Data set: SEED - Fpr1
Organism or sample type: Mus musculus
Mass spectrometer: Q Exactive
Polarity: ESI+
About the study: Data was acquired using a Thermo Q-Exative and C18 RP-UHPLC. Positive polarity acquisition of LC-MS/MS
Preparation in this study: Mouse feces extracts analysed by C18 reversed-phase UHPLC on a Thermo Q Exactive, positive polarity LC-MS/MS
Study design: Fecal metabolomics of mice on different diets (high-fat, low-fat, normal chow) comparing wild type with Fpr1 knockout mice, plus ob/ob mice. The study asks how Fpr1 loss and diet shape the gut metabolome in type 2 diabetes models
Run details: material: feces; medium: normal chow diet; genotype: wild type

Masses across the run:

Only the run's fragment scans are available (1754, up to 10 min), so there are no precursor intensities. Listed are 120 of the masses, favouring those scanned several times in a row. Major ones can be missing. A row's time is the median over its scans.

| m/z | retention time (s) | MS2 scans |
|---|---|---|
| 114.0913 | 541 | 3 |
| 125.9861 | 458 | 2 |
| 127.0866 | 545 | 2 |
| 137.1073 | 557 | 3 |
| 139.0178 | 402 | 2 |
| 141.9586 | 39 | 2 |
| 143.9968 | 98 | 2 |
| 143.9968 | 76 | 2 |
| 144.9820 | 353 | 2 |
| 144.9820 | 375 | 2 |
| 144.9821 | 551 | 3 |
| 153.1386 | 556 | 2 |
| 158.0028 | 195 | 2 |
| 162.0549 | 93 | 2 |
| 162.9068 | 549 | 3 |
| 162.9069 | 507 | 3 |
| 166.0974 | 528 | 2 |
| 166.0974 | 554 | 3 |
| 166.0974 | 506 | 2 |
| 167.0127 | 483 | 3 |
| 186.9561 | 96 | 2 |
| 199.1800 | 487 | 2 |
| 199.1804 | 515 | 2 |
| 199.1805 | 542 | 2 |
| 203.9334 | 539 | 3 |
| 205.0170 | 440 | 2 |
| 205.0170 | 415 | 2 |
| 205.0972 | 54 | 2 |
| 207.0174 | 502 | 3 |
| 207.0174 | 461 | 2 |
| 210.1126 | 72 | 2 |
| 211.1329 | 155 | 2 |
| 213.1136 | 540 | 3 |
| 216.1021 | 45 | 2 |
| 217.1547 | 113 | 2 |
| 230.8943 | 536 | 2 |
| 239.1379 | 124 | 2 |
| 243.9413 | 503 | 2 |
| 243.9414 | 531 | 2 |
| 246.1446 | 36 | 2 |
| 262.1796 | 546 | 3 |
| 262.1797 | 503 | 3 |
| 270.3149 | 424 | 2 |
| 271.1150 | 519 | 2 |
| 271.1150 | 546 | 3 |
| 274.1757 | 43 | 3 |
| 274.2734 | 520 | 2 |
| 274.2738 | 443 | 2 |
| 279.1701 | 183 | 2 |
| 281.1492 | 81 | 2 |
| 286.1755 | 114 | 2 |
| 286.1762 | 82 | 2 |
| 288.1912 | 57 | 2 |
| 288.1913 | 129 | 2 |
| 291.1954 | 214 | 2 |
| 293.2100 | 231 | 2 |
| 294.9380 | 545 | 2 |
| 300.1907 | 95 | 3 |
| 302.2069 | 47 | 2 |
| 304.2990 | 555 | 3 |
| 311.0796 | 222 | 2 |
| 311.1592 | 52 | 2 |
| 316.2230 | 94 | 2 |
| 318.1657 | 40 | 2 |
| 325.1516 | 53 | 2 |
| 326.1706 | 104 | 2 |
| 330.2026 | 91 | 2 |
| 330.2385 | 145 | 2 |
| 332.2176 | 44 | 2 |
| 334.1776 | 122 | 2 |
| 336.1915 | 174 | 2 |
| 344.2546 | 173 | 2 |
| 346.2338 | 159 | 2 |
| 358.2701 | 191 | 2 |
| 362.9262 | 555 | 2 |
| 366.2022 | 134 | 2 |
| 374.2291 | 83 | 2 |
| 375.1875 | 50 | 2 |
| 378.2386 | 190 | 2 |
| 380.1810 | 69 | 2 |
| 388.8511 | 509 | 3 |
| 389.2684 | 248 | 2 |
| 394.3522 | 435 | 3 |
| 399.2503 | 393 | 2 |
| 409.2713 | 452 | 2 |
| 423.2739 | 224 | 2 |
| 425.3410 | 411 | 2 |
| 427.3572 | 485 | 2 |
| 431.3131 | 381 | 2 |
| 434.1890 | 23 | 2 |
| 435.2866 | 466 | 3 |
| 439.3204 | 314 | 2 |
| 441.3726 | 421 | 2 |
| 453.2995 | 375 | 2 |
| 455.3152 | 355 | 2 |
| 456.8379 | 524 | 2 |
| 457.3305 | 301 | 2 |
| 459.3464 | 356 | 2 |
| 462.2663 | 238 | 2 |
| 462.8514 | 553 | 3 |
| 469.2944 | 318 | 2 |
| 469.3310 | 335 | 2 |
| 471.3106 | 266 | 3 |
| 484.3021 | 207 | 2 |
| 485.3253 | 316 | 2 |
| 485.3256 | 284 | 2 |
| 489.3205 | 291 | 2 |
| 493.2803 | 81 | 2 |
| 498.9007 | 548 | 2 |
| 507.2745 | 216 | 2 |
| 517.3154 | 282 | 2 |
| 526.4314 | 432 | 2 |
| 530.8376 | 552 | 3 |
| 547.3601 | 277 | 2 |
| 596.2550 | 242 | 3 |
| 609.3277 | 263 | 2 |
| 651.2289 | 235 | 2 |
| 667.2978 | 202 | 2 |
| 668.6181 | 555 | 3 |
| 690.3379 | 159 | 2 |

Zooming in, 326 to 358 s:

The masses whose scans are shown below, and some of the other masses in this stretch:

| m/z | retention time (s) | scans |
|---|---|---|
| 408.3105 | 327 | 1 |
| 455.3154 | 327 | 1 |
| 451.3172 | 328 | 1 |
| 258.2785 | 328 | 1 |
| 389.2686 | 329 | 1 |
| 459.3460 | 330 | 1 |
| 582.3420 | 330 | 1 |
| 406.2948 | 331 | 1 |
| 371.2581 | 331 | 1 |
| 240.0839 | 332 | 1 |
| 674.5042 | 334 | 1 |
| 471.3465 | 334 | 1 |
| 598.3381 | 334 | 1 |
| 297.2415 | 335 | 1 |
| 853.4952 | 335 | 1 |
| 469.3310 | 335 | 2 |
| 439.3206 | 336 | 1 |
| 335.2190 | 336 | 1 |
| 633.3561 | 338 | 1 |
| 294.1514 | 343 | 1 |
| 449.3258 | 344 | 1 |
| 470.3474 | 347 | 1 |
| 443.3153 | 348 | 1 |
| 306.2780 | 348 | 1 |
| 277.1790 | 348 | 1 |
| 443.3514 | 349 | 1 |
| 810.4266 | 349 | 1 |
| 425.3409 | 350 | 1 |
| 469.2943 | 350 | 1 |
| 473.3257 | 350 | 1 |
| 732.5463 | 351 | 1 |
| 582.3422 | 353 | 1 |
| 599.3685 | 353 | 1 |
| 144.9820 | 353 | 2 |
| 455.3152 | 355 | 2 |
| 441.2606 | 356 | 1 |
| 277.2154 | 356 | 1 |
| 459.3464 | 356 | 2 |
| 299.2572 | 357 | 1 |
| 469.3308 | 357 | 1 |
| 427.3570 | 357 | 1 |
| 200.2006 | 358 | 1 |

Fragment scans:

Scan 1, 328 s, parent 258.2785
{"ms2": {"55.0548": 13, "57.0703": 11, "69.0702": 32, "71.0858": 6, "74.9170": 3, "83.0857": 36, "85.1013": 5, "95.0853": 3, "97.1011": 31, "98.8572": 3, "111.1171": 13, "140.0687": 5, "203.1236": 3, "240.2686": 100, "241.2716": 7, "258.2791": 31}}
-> Ion C16H36NO+, likely [M+H]+ of C16H35NO; structure open.
Structure candidates for C16H35NO [M+H]+, most likely first: 1-aminohexadecan-2-ol, CCCCCCCCCCCCCCC(O)CN 0.22; CCCCCCCCCCCCC(O)CCCN (in silico) 0.03; not listed 0.75
Assigned peaks: 55.0548 = C4H7+; 57.0703 = C4H9+; 69.0702 = C5H9+; 71.0858 = C5H11+; 83.0857 = C6H11+; 85.1013 = C6H13+; 97.1011 = C7H13+; 111.1171 = C8H15+; 240.2686 = C16H34N+; 258.2791 = C16H36NO+ (precursor)

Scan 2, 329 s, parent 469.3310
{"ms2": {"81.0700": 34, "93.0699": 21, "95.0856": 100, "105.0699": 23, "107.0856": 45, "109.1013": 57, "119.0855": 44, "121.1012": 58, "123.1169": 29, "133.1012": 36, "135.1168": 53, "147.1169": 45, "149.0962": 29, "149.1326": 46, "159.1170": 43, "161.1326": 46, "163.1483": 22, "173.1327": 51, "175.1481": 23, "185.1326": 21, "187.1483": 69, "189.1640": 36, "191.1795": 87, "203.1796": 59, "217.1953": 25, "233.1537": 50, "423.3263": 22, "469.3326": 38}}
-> Composition C30H45O4+; not identified further.
Assigned peaks: 81.0700 = C6H9+; 93.0699 = C7H9+; 95.0856 = C7H11+; 105.0699 = C8H9+; 107.0856 = C8H11+; 109.1013 = C8H13+; 119.0855 = C9H11+; 121.1012 = C9H13+; 123.1169 = C9H15+; 133.1012 = C10H13+; 135.1168 = C10H15+; 147.1169 = C11H15+; 149.0962 = C10H13O+; 149.1326 = C11H17+; 159.1170 = C12H15+; 161.1326 = C12H17+; 163.1483 = C12H19+; 173.1327 = C13H17+; 175.1481 = C13H19+; 185.1326 = C14H17+; 187.1483 = C14H19+; 189.1640 = C14H21+; 191.1795 = C14H23+; 203.1796 = C15H23+; 217.1953 = C16H25+; 233.1537 = C15H21O2+; 423.3263 = C29H43O2+; 469.3326 = C30H45O4+ (precursor)

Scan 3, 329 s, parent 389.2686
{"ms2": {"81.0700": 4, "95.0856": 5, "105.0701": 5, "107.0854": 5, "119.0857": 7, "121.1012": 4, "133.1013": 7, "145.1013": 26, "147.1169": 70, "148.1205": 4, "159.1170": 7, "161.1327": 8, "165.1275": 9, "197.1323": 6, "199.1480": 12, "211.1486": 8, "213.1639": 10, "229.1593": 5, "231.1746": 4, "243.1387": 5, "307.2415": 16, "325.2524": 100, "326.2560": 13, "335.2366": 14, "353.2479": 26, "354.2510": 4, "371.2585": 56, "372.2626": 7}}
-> Composition C24H37O4+; not identified further.
Assigned peaks: 81.0700 = C6H9+; 95.0856 = C7H11+; 105.0701 = C8H9+; 107.0854 = C8H11+; 119.0857 = C9H11+; 121.1012 = C9H13+; 133.1013 = C10H13+; 145.1013 = C11H13+; 147.1169 = C11H15+; 159.1170 = C12H15+; 161.1327 = C12H17+; 165.1275 = C11H17O+; 197.1323 = C15H17+; 199.1480 = C15H19+; 211.1486 = C16H19+; 213.1639 = C16H21+; 229.1593 = C16H21O+; 231.1746 = C16H23O+; 243.1387 = C16H19O2+; 307.2415 = C23H31+; 325.2524 = C23H33O+; 335.2366 = C24H31O+; 353.2479 = C24H33O2+; 371.2585 = C24H35O3+

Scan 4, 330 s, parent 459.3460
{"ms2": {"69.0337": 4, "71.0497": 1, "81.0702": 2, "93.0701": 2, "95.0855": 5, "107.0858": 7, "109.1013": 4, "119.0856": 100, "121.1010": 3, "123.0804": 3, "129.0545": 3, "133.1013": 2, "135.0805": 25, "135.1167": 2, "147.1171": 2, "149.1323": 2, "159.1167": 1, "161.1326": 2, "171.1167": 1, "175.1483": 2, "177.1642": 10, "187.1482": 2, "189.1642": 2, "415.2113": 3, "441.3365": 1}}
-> Composition C29H47O4+; not identified further.
Assigned peaks: 95.0855 = C7H11+; 107.0858 = C8H11+; 119.0856 = C9H11+; 135.0805 = C9H11O+; 177.1642 = C13H21+

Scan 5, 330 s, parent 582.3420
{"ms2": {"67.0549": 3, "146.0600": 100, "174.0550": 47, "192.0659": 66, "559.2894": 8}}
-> Ion formula probably C34H48NO7+.
Assigned peaks: 146.0600 = C9H8NO+; 174.0550 = C10H8NO2+; 192.0659 = C10H10NO3+

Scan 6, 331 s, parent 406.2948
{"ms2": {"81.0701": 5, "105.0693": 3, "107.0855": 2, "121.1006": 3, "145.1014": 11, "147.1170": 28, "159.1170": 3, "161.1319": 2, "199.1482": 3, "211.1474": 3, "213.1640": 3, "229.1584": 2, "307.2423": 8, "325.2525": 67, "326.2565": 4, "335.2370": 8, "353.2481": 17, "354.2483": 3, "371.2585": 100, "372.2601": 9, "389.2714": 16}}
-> Composition C24H40NO4+; not identified further. Class: Steroids and steroid derivatives.
Assigned peaks: 81.0701 = C6H9+; 145.1014 = C11H13+; 147.1170 = C11H15+; 307.2423 = C23H31+; 325.2525 = C23H33O+; 335.2370 = C24H31O+; 353.2481 = C24H33O2+; 371.2585 = C24H35O3+

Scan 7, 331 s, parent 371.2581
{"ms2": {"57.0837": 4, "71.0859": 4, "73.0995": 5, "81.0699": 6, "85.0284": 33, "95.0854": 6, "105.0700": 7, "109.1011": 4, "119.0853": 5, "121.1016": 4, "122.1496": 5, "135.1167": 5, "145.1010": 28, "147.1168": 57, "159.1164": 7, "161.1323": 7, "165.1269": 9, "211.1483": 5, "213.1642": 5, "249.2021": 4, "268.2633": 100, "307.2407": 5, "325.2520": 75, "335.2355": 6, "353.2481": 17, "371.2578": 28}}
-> Composition C24H35O3+; not identified further.
Structure candidates for C24H36O4 [M+H-H2O]+, most likely first: 3,12-Diketocholanic acid, CC(CCC(=O)O)C1CCC2C3CCC4CC(=O)CCC4(C)C3CC(=O)C12C 0.42; not listed 0.58
Assigned peaks: 71.0859 = C5H11+; 81.0699 = C6H9+; 85.0284 = C4H5O2+; 95.0854 = C7H11+; 105.0700 = C8H9+; 109.1011 = C8H13+; 119.0853 = C9H11+; 121.1016 = C9H13+; 135.1167 = C10H15+; 145.1010 = C11H13+; 147.1168 = C11H15+; 159.1164 = C12H15+; 161.1323 = C12H17+; 165.1269 = C11H17O+; 211.1483 = C16H19+; 213.1642 = C16H21+; 325.2520 = C23H33O+; 335.2355 = C24H31O+; 353.2481 = C24H33O2+; 371.2578 = C24H35O3+ (precursor)

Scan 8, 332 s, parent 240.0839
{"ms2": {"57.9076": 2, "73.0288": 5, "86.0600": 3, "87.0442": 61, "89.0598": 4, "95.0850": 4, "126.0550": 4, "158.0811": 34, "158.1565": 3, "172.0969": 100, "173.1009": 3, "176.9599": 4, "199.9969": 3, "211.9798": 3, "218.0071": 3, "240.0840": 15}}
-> Ion formula probably C9H15NNaO5+. This ion alone may not settle the call.
Assigned peaks: 73.0288 = C3H5O2+; 87.0442 = C4H7O2+; 95.0850 = C7H11+; 126.0550 = C6H8NO2+; 158.0811 = C7H12NO3+; 172.0969 = C8H14NO3+; 240.0840 = C9H15NNaO5+ (precursor)

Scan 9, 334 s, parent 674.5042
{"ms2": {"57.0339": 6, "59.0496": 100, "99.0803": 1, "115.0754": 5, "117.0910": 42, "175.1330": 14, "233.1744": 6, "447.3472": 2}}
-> [M+NH4]+ of C33H68O12: PPG (11), CC(O)COC(C)COC(C)COC(C)COC(C)COC(C)COC(C)COC(C)COC(C)COC(C)COC(C)CO.
Structure candidates for C33H68O12 [M+NH4]+, most likely first: PPG (11), CC(O)COC(C)COC(C)COC(C)COC(C)COC(C)COC(C)COC(C)COC(C)COC(C)COC(C)CO 0.94; not listed 0.06
Assigned peaks: 57.0339 = C3H5O+; 59.0496 = C3H7O+; 115.0754 = C6H11O2+; 117.0910 = C6H13O2+; 175.1330 = C9H19O3+; 233.1744 = C12H25O4+

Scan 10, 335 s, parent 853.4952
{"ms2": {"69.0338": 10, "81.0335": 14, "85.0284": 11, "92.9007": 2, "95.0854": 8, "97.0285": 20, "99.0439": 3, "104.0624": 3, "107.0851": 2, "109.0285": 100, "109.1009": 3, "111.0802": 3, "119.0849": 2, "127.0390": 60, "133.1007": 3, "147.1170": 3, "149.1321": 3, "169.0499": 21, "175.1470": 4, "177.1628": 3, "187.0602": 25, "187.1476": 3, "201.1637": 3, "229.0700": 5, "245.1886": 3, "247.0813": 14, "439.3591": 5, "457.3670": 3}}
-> Ion C45H73O15+, likely [M+H]+ of C45H72O15; structure open.
Assigned peaks: 69.0338 = C4H5O+; 81.0335 = C5H5O+; 85.0284 = C4H5O2+; 95.0854 = C7H11+; 97.0285 = C5H5O2+; 109.0285 = C6H5O2+; 127.0390 = C6H7O3+; 169.0499 = C8H9O4+; 187.0602 = C8H11O5+; 229.0700 = C10H13O6+; 247.0813 = C10H15O7+

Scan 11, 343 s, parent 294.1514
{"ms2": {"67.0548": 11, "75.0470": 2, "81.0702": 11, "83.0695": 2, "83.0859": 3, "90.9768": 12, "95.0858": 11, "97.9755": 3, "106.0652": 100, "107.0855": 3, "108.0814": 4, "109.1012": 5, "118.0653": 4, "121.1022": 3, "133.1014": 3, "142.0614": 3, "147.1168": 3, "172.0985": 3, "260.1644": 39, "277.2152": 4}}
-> Ion C16H24NO2S+, likely [M+H]+ of C16H23NO2S; structure open.
Assigned peaks: 67.0548 = C5H7+; 81.0702 = C6H9+; 95.0858 = C7H11+; 106.0652 = C7H8N+; 108.0814 = C7H10N+; 109.1012 = C8H13+; 260.1644 = C16H22NO2+

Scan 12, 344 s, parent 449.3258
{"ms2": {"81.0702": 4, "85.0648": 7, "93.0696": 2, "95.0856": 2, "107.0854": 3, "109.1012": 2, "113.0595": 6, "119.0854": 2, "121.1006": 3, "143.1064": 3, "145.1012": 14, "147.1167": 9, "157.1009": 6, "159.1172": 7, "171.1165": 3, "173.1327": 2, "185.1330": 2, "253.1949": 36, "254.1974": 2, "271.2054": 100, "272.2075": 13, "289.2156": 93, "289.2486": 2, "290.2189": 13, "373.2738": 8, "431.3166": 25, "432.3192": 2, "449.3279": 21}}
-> Composition C27H45O5+; not identified further. Class: Steroids and steroid derivatives.
Assigned peaks: 85.0648 = C5H9O+; 113.0595 = C6H9O2+; 145.1012 = C11H13+; 147.1167 = C11H15+; 157.1009 = C12H13+; 159.1172 = C12H15+; 271.2054 = C19H27O+; 289.2156 = C19H29O2+; 373.2738 = C24H37O3+; 431.3166 = C27H43O4+; 449.3279 = C27H45O5+ (precursor)

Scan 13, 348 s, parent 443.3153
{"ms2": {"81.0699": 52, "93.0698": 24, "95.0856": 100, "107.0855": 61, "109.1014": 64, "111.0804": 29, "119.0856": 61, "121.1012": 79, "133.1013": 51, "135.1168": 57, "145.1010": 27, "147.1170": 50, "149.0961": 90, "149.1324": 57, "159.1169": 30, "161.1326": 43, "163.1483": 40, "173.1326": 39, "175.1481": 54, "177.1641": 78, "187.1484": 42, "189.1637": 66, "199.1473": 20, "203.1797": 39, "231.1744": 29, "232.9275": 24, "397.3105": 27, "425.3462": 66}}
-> Composition C28H43O4+; not identified further.
Assigned peaks: 81.0699 = C6H9+; 93.0698 = C7H9+; 95.0856 = C7H11+; 107.0855 = C8H11+; 109.1014 = C8H13+; 111.0804 = C7H11O+; 119.0856 = C9H11+; 121.1012 = C9H13+; 133.1013 = C10H13+; 135.1168 = C10H15+; 145.1010 = C11H13+; 147.1170 = C11H15+; 149.0961 = C10H13O+; 149.1324 = C11H17+; 159.1169 = C12H15+; 161.1326 = C12H17+; 163.1483 = C12H19+; 173.1326 = C13H17+; 175.1481 = C13H19+; 177.1641 = C13H21+; 187.1484 = C14H19+; 189.1637 = C14H21+; 199.1473 = C15H19+; 203.1797 = C15H23+; 231.1744 = C16H23O+; 397.3105 = C27H41O2+

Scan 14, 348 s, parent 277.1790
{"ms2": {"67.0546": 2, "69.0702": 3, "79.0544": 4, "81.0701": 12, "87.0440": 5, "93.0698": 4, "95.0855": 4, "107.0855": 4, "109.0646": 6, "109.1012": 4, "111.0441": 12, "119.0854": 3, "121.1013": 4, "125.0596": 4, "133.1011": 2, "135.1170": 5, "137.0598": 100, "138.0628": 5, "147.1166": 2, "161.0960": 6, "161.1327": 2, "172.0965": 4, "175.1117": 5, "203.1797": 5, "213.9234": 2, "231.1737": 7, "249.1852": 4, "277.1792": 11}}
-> Composition C17H25O3+; not identified further.
Assigned peaks: 81.0701 = C6H9+; 87.0440 = C4H7O2+; 107.0855 = C8H11+; 109.0646 = C7H9O+; 111.0441 = C6H7O2+; 121.1013 = C9H13+; 135.1170 = C10H15+; 137.0598 = C8H9O2+; 161.0960 = C11H13O+; 175.1117 = C12H15O+; 203.1797 = C15H23+; 231.1737 = C16H23O+; 249.1852 = C16H25O2+; 277.1792 = C17H25O3+ (precursor)

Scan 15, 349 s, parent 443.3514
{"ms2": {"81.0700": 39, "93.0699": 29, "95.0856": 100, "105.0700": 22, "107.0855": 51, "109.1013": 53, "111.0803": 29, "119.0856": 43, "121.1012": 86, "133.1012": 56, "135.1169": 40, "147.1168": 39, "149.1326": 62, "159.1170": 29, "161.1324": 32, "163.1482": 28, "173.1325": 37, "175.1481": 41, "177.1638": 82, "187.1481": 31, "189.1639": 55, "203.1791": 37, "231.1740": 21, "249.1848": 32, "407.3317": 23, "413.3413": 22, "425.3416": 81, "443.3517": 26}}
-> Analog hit: Soyaspongenol C | CC1(C)C=CC2(C)CCC3(C)C(=CCC4C5(C)CCC(O)C(C)(CO)C5CCC43C)C2C1 | [M+H]+ | delta +1.9793 | +O -CH2. Likely C29H46O3, observed as [M+H]+. The link is tentative.
Assigned peaks: 81.0700 = C6H9+; 93.0699 = C7H9+; 95.0856 = C7H11+; 105.0700 = C8H9+; 107.0855 = C8H11+; 109.1013 = C8H13+; 111.0803 = C7H11O+; 119.0856 = C9H11+; 121.1012 = C9H13+; 133.1012 = C10H13+; 135.1169 = C10H15+; 147.1168 = C11H15+; 149.1326 = C11H17+; 159.1170 = C12H15+; 161.1324 = C12H17+; 163.1482 = C12H19+; 173.1325 = C13H17+; 175.1481 = C13H19+; 177.1638 = C13H21+; 187.1481 = C14H19+; 189.1639 = C14H21+; 203.1791 = C15H23+; 231.1740 = C16H23O+; 249.1848 = C16H25O2+; 425.3416 = C29H45O2+; 443.3517 = C29H47O3+ (precursor)

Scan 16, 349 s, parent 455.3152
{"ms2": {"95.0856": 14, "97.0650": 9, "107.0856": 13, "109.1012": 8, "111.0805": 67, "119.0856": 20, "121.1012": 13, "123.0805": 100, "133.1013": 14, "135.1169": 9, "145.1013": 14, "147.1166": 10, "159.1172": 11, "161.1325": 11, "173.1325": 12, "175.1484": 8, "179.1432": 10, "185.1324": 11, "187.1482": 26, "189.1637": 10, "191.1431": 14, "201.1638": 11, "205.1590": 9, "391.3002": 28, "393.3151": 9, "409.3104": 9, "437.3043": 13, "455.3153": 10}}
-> Ion C29H43O4+, likely [M+H]+ of C29H42O4; structure open.
Assigned peaks: 95.0856 = C7H11+; 97.0650 = C6H9O+; 107.0856 = C8H11+; 109.1012 = C8H13+; 111.0805 = C7H11O+; 119.0856 = C9H11+; 121.1012 = C9H13+; 123.0805 = C8H11O+; 133.1013 = C10H13+; 135.1169 = C10H15+; 145.1013 = C11H13+; 147.1166 = C11H15+; 159.1172 = C12H15+; 161.1325 = C12H17+; 173.1325 = C13H17+; 175.1484 = C13H19+; 179.1432 = C12H19O+; 185.1324 = C14H17+; 187.1482 = C14H19+; 189.1637 = C14H21+; 191.1431 = C13H19O+; 201.1638 = C15H21+; 205.1590 = C14H21O+; 391.3002 = C28H39O+; 393.3151 = C28H41O+; 409.3104 = C28H41O2+; 437.3043 = C29H41O3+; 455.3153 = C29H43O4+ (precursor)

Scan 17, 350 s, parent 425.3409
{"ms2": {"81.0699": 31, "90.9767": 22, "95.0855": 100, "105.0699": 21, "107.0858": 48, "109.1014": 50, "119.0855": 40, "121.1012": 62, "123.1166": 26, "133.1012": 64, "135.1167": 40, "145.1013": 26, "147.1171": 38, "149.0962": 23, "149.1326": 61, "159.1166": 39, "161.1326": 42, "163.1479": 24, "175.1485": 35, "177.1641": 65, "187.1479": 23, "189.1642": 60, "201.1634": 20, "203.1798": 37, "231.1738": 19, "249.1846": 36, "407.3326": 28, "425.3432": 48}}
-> Appears at about the same time as scan 15, and the two masses fit one molecule, C29H46O3, as [M+H]+ there and [M+H-H2O]+ here. So this ion is probably C29H45O2+.
Assigned peaks: 81.0699 = C6H9+; 95.0855 = C7H11+; 105.0699 = C8H9+; 107.0858 = C8H11+; 109.1014 = C8H13+; 119.0855 = C9H11+; 121.1012 = C9H13+; 123.1166 = C9H15+; 133.1012 = C10H13+; 135.1167 = C10H15+; 145.1013 = C11H13+; 147.1171 = C11H15+; 149.0962 = C10H13O+; 149.1326 = C11H17+; 159.1166 = C12H15+; 161.1326 = C12H17+; 163.1479 = C12H19+; 175.1485 = C13H19+; 177.1641 = C13H21+; 187.1479 = C14H19+; 189.1642 = C14H21+; 201.1634 = C15H21+; 203.1798 = C15H23+; 249.1846 = C16H25O2+; 425.3432 = C29H45O2+ (precursor)

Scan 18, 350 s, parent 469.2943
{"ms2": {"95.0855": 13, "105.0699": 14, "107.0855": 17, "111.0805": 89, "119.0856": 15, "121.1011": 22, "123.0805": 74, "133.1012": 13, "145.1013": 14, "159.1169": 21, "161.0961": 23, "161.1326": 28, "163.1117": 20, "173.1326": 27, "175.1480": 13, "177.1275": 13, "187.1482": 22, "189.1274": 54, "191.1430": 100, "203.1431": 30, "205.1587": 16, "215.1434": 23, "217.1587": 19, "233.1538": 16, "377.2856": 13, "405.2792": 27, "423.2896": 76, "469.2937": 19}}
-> Composition C29H41O5+; not identified further.
Assigned peaks: 95.0855 = C7H11+; 105.0699 = C8H9+; 107.0855 = C8H11+; 111.0805 = C7H11O+; 119.0856 = C9H11+; 121.1011 = C9H13+; 123.0805 = C8H11O+; 133.1012 = C10H13+; 145.1013 = C11H13+; 159.1169 = C12H15+; 161.0961 = C11H13O+; 161.1326 = C12H17+; 163.1117 = C11H15O+; 173.1326 = C13H17+; 175.1480 = C13H19+; 177.1275 = C12H17O+; 187.1482 = C14H19+; 189.1274 = C13H17O+; 191.1430 = C13H19O+; 203.1431 = C14H19O+; 205.1587 = C14H21O+; 215.1434 = C15H19O+; 217.1587 = C15H21O+; 233.1538 = C15H21O2+; 405.2792 = C28H37O2+; 423.2896 = C28H39O3+; 469.2937 = C29H41O5+ (precursor)

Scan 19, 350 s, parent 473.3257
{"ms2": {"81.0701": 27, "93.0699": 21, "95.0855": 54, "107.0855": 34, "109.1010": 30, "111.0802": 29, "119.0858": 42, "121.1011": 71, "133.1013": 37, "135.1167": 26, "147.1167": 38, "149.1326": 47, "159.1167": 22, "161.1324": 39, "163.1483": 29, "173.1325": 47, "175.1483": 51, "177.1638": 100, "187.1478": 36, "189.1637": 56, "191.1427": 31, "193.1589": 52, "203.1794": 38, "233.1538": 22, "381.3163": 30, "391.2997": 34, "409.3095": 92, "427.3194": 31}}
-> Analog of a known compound (C=C(C)C1CCC2(C(=O)O)CCC3(C)C(CCC4C5(C)CCC(=O)C(C)(C)C5C(O)CC43C)C12); mass difference +1.9793, +O -CH2. Formula C29H44O5, [M+H]+. Treat the relationship as a lead only.
Assigned peaks: 81.0701 = C6H9+; 93.0699 = C7H9+; 95.0855 = C7H11+; 107.0855 = C8H11+; 109.1010 = C8H13+; 111.0802 = C7H11O+; 119.0858 = C9H11+; 121.1011 = C9H13+; 133.1013 = C10H13+; 135.1167 = C10H15+; 147.1167 = C11H15+; 149.1326 = C11H17+; 159.1167 = C12H15+; 161.1324 = C12H17+; 163.1483 = C12H19+; 173.1325 = C13H17+; 175.1483 = C13H19+; 177.1638 = C13H21+; 187.1478 = C14H19+; 189.1637 = C14H21+; 191.1427 = C13H19O+; 193.1589 = C13H21O+; 203.1794 = C15H23+; 233.1538 = C15H21O2+; 391.2997 = C28H39O+; 409.3095 = C28H41O2+

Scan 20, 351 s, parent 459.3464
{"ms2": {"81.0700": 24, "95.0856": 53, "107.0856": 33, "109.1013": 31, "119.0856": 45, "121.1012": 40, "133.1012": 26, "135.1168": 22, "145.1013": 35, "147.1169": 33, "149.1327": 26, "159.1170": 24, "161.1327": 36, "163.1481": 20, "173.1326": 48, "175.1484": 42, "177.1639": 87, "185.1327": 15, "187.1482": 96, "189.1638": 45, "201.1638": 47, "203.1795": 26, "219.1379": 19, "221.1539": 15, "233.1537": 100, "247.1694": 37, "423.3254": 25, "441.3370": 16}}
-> Ion C29H47O4+, likely [M+H]+ of C29H46O4; structure open. Class: Prenol lipids.
Assigned peaks: 81.0700 = C6H9+; 95.0856 = C7H11+; 107.0856 = C8H11+; 109.1013 = C8H13+; 119.0856 = C9H11+; 121.1012 = C9H13+; 133.1012 = C10H13+; 135.1168 = C10H15+; 145.1013 = C11H13+; 147.1169 = C11H15+; 149.1327 = C11H17+; 159.1170 = C12H15+; 161.1327 = C12H17+; 163.1481 = C12H19+; 173.1326 = C13H17+; 175.1484 = C13H19+; 177.1639 = C13H21+; 185.1327 = C14H17+; 187.1482 = C14H19+; 189.1638 = C14H21+; 201.1638 = C15H21+; 203.1795 = C15H23+; 219.1379 = C14H19O2+; 221.1539 = C14H21O2+; 233.1537 = C15H21O2+; 247.1694 = C16H23O2+; 423.3254 = C29H43O2+; 441.3370 = C29H45O3+

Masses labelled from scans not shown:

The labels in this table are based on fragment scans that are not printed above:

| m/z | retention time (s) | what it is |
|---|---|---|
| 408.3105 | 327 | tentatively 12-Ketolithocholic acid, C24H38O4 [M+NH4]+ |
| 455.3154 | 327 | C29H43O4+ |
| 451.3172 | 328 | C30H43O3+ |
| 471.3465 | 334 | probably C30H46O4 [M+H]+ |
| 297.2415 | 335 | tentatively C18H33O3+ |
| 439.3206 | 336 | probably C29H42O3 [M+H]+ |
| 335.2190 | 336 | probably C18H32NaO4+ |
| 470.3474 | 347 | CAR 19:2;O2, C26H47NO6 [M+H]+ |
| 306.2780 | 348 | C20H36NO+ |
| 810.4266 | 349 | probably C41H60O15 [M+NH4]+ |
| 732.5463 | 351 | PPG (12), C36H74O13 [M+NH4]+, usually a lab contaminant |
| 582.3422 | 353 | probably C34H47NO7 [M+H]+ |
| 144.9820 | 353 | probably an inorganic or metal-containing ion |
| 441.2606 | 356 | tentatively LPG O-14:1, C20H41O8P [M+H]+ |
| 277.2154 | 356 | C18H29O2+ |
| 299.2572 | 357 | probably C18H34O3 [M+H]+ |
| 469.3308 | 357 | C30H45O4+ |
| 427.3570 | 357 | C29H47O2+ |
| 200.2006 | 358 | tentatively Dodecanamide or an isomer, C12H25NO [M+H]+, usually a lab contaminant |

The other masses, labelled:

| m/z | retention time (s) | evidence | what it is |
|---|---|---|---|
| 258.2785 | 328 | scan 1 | probably C16H35NO [M+H]+ |
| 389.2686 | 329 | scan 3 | C24H37O4+ |
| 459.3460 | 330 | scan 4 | C29H47O4+ |
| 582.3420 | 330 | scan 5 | tentatively C34H48NO7+ |
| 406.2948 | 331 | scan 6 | C24H40NO4+ |
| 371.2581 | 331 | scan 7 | C24H35O3+ |
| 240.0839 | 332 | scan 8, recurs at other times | tentatively C9H15NNaO5+ (perhaps background, or a peak's tail) |
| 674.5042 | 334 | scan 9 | PPG (11), C33H68O12 [M+NH4]+, usually a lab contaminant |
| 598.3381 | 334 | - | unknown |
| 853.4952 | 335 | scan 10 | probably C45H72O15 [M+H]+ |
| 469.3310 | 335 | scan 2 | C30H45O4+ |
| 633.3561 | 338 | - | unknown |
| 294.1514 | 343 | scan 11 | probably C16H23NO2S [M+H]+ |
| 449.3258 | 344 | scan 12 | C27H45O5+ |
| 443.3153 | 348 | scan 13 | C28H43O4+ |
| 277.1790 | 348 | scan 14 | C17H25O3+ |
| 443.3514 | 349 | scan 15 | probably C29H46O3 [M+H]+ |
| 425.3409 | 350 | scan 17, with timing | probably [M+H-H2O]+ of the molecule that gives 443.3514 (C29H46O3) |
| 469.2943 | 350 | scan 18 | C29H41O5+ |
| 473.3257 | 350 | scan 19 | probably C29H44O5 [M+H]+ |
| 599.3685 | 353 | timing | probably [M+NH4]+ of the molecule that gives 582.3422 (C34H47NO7) |
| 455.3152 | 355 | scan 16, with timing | probably [M+H-H2O]+ of the molecule that gives 473.3257 (C29H44O5) |
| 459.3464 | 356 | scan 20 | probably C29H46O4 [M+H]+ |

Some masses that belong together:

- At 349 s, 2 masses probably come from one molecule, C29H46O3: 443.3514 [M+H]+ and 425.3409 [M+H-H2O]+.
- At 350 s, 2 masses probably come from one molecule, C29H44O5: 473.3257 [M+H]+ and 455.3152 [M+H-H2O]+.
- At 353 s, 2 masses probably come from one molecule, C34H47NO7: 582.3422 [M+H]+ and 599.3685 [M+NH4]+.